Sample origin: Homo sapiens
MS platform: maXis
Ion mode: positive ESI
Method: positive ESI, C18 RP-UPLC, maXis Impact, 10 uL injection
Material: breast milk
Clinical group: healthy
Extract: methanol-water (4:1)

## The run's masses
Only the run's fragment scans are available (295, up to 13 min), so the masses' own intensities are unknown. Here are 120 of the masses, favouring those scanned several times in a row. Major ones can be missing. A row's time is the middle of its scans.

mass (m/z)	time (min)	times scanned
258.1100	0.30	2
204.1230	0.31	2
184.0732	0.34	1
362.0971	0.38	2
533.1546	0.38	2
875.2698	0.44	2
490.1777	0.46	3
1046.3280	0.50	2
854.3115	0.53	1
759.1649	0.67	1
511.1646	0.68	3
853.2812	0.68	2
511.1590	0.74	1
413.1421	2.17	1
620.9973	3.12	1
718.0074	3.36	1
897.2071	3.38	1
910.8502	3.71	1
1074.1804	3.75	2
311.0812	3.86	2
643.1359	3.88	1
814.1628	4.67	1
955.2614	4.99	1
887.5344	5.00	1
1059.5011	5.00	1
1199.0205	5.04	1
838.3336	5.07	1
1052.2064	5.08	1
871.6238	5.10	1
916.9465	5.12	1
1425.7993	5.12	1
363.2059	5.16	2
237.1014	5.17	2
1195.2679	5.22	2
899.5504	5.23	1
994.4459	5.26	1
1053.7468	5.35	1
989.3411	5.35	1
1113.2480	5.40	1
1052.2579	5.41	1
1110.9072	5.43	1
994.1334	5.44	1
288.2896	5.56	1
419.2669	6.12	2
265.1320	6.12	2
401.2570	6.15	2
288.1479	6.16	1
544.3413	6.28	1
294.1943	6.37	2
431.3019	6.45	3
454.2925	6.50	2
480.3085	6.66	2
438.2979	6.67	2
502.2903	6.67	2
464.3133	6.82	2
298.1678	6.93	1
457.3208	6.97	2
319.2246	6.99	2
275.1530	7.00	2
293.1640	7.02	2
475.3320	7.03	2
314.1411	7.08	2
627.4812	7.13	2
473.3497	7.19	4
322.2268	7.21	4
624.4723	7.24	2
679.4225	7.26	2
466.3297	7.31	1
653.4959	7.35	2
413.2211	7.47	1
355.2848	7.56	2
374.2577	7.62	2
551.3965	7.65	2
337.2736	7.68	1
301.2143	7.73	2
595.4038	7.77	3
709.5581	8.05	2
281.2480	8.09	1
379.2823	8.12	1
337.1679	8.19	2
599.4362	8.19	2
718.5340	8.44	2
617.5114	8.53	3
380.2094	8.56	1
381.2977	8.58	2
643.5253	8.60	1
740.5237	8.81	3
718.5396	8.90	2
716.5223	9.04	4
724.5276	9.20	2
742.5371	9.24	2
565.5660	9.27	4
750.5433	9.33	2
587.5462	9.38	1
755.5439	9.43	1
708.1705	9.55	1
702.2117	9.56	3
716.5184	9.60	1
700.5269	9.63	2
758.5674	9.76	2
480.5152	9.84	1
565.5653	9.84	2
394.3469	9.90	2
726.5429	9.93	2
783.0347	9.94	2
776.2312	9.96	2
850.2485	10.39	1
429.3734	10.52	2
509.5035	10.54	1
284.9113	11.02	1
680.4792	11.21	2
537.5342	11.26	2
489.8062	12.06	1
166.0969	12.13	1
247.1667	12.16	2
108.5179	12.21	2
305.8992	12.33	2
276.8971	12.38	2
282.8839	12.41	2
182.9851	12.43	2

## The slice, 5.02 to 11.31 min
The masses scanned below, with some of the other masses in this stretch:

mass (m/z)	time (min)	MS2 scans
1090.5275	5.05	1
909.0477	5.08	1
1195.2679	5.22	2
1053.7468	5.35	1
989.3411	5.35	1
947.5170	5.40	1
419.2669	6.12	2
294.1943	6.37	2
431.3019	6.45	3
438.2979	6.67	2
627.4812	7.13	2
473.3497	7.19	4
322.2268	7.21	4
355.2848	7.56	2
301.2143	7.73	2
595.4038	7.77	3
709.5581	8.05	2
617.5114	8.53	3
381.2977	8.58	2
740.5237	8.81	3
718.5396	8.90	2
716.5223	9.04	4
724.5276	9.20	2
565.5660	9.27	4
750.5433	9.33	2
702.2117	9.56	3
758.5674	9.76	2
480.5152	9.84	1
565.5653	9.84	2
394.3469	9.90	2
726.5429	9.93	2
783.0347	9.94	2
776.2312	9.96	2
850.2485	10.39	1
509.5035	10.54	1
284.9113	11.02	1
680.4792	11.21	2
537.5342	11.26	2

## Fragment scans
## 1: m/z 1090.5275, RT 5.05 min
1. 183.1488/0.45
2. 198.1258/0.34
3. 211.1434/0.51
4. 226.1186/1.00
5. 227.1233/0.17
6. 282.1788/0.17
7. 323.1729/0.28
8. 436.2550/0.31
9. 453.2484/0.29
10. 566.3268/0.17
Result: No confident formula. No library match.

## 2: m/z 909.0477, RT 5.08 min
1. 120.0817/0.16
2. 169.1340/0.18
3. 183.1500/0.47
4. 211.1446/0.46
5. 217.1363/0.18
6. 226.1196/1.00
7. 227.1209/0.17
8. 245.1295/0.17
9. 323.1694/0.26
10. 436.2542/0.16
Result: Small ions: 169.1340 C9H17N2O+. No confident formula. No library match.

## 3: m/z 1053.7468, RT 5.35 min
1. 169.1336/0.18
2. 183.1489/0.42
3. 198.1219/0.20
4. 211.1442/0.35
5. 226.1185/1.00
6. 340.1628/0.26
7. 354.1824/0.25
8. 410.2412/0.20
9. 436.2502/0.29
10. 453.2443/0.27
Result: Small ions: 169.1336 C9H17N2O+. No confident formula. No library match.

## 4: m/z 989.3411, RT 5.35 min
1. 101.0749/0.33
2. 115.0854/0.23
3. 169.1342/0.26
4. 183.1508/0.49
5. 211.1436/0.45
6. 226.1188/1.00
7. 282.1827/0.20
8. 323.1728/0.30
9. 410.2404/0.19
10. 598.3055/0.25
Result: Small ions: 169.1342 C9H17N2O+. No confident formula. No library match.

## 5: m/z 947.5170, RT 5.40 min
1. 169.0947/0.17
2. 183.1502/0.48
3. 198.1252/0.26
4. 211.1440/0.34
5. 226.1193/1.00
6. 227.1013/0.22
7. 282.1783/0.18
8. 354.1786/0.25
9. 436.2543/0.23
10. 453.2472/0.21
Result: No confident formula. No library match.

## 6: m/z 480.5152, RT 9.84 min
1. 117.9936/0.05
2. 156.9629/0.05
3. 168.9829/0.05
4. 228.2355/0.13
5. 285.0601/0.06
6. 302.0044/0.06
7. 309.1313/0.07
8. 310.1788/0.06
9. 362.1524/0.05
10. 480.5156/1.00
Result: Ion formula probably C32H66NO+. This scan alone may not settle the call.

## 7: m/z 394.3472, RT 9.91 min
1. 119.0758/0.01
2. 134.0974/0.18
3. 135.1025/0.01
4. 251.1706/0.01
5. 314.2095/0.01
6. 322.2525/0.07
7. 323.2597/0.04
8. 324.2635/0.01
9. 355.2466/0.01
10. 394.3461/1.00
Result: Likely DODPA, CC(C)(C)CC(C)(C)c1ccc(Nc2ccc(C(C)(C)CC(C)(C)C)cc2)cc1 or a close isomer (C28H43N, [M+H]+). This scan alone may not settle the call. Confidence 0.76.
Structure candidates for C28H43N [M+H]+, most likely first:
  DODPA, CC(C)(C)CC(C)(C)c1ccc(Nc2ccc(C(C)(C)CC(C)(C)C)cc2)cc1 (0.43)
  CCCCCC(C)(C)c1ccc(Nc2ccc(C(C)(C)CCCCC)cc2)cc1 (0.12)
  CCC(C)(C)C(C)(C)c1ccc(Nc2ccc(C(C)(C)C(C)(C)CC)cc2)cc1 (0.04)
  CCCC(C)C(C)(C)c1ccc(Nc2ccc(C(C)(C)C(C)CCC)cc2)cc1 (0.03)
  other (0.38)
Peak assignments:
  394.3461 C28H44N+ (precursor)
  323.2597 C23H33N+•
  322.2525 C23H32N+ (C5H12 lost)
  134.0974 C9H12N+

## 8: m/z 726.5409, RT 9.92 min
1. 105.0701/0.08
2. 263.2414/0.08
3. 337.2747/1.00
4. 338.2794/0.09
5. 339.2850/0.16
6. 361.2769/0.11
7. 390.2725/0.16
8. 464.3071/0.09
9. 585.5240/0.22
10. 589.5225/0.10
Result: Likely formula C41H76NO7P ([M+H]+, ion C41H77NO7P+). Confidence 0.98. Likely class: Glycerophospholipids.
Peak assignments:
  585.5240 C39H69O3+ (C2H8NO4P lost)
  361.2769 C26H35N+•
  337.2747 C21H37O3+
  105.0701 C8H9+

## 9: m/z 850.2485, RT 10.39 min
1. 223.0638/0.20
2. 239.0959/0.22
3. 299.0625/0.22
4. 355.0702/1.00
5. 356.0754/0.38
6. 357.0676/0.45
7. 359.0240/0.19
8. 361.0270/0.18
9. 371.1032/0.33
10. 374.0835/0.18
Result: Reads as siloxane background ion. Confidence 0.95.

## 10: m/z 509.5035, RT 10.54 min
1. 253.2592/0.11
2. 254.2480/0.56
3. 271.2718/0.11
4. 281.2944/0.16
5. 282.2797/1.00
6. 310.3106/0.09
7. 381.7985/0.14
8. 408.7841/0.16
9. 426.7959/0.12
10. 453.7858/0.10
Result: Ion formula probably C32H65N2O2+. This scan alone may not settle the call. Confidence 0.76.
Peak assignments:
  310.3106 C20H40NO+ (C12H25NO lost)
  282.2797 C18H36NO+
  281.2944 C18H37N2+
  254.2480 C16H32NO+

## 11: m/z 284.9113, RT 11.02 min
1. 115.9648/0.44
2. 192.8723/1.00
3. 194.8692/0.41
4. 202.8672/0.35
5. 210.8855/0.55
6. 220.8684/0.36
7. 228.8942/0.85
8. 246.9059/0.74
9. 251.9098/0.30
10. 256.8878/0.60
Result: Reads as inorganic or metal-containing ion. Confidence 0.80.

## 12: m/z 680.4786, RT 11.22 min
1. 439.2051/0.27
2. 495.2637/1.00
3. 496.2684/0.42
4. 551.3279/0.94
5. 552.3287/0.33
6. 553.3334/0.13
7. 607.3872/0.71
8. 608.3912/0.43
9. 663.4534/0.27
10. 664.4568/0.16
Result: Likely Tris(2,4-di-tert-butylphenyl)phosphate, CC(C)(C)c1ccc(OP(=O)(Oc2ccc(C(C)(C)C)cc2C(C)(C)C)Oc2ccc(C(C)(C)C)cc2C(C)(C)C)c(C(C)(C)C)c1 (C42H63O4P, [M+NH4]+). Confidence 0.79. Likely class: Organic phosphoric acids and derivatives.
Structure candidates for C42H63O4P [M+NH4]+, most likely first:
  Tris(2,4-di-tert-butylphenyl)phosphate, CC(C)(C)c1ccc(OP(=O)(Oc2ccc(C(C)(C)C)cc2C(C)(C)C)Oc2ccc(C(C)(C)C)cc2C(C)(C)C)c(C(C)(C)C)c1 (0.79)
  other (0.21)
Peak assignments:
  663.4534 C42H64O4P+ (NH3 lost)
  551.3279 C34H48O4P+ (C8H19N lost)
  495.2637 C30H40O4P+ (C12H27N lost)
  439.2051 C26H32O4P+

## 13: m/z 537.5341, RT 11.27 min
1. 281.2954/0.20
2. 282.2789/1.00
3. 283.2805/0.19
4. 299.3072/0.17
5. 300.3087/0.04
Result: Tentatively N-[2-(hexadecanoylamino)ethyl]hexadecanamide, CCCCCCCCCCCCCCCC(=O)NCCNC(=O)CCCCCCCCCCCCCCC or a related isomer (C34H68N2O2, [M+H]+). Confidence 0.68.
Peak assignments:
  299.3072 C18H39N2O+
  282.2789 C18H36NO+
  281.2954 C18H37N2+

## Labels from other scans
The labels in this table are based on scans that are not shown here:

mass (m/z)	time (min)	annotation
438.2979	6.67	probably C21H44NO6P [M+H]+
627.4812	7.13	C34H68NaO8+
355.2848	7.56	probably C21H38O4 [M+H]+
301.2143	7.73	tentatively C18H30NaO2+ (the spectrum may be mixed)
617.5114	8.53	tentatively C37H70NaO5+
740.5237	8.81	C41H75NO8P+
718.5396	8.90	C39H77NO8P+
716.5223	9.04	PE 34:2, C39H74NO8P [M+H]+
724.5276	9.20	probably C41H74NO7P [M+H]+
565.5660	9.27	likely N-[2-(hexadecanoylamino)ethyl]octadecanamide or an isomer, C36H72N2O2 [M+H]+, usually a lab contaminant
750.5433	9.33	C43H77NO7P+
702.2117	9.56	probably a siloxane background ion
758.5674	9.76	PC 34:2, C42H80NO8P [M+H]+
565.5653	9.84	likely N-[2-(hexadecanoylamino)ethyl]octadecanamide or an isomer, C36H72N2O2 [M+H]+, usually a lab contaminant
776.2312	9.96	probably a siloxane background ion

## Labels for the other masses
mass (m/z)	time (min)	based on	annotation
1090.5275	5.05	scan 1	unassigned
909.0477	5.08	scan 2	unassigned
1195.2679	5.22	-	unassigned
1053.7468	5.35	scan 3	unassigned
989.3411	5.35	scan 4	unassigned
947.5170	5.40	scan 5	unassigned
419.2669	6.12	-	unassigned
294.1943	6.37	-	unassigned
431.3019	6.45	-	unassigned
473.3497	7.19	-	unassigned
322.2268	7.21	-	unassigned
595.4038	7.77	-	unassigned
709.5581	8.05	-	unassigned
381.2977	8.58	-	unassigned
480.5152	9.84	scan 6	tentatively C32H66NO+
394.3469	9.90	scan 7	likely DODPA or an isomer, C28H43N [M+H]+, usually a lab contaminant
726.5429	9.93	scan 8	probably C41H76NO7P [M+H]+
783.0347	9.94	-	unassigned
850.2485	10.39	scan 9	probably a siloxane background ion
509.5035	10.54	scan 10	tentatively C32H65N2O2+
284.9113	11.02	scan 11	probably an inorganic or metal-containing ion
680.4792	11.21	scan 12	likely Tris(2,4-di-tert-butylphenyl)phosphate, C42H63O4P [M+NH4]+, usually a lab contaminant
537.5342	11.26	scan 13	tentatively N-[2-(hexadecanoylamino)ethyl]hexadecanamide or an isomer, C34H68N2O2 [M+H]+, usually a lab contaminant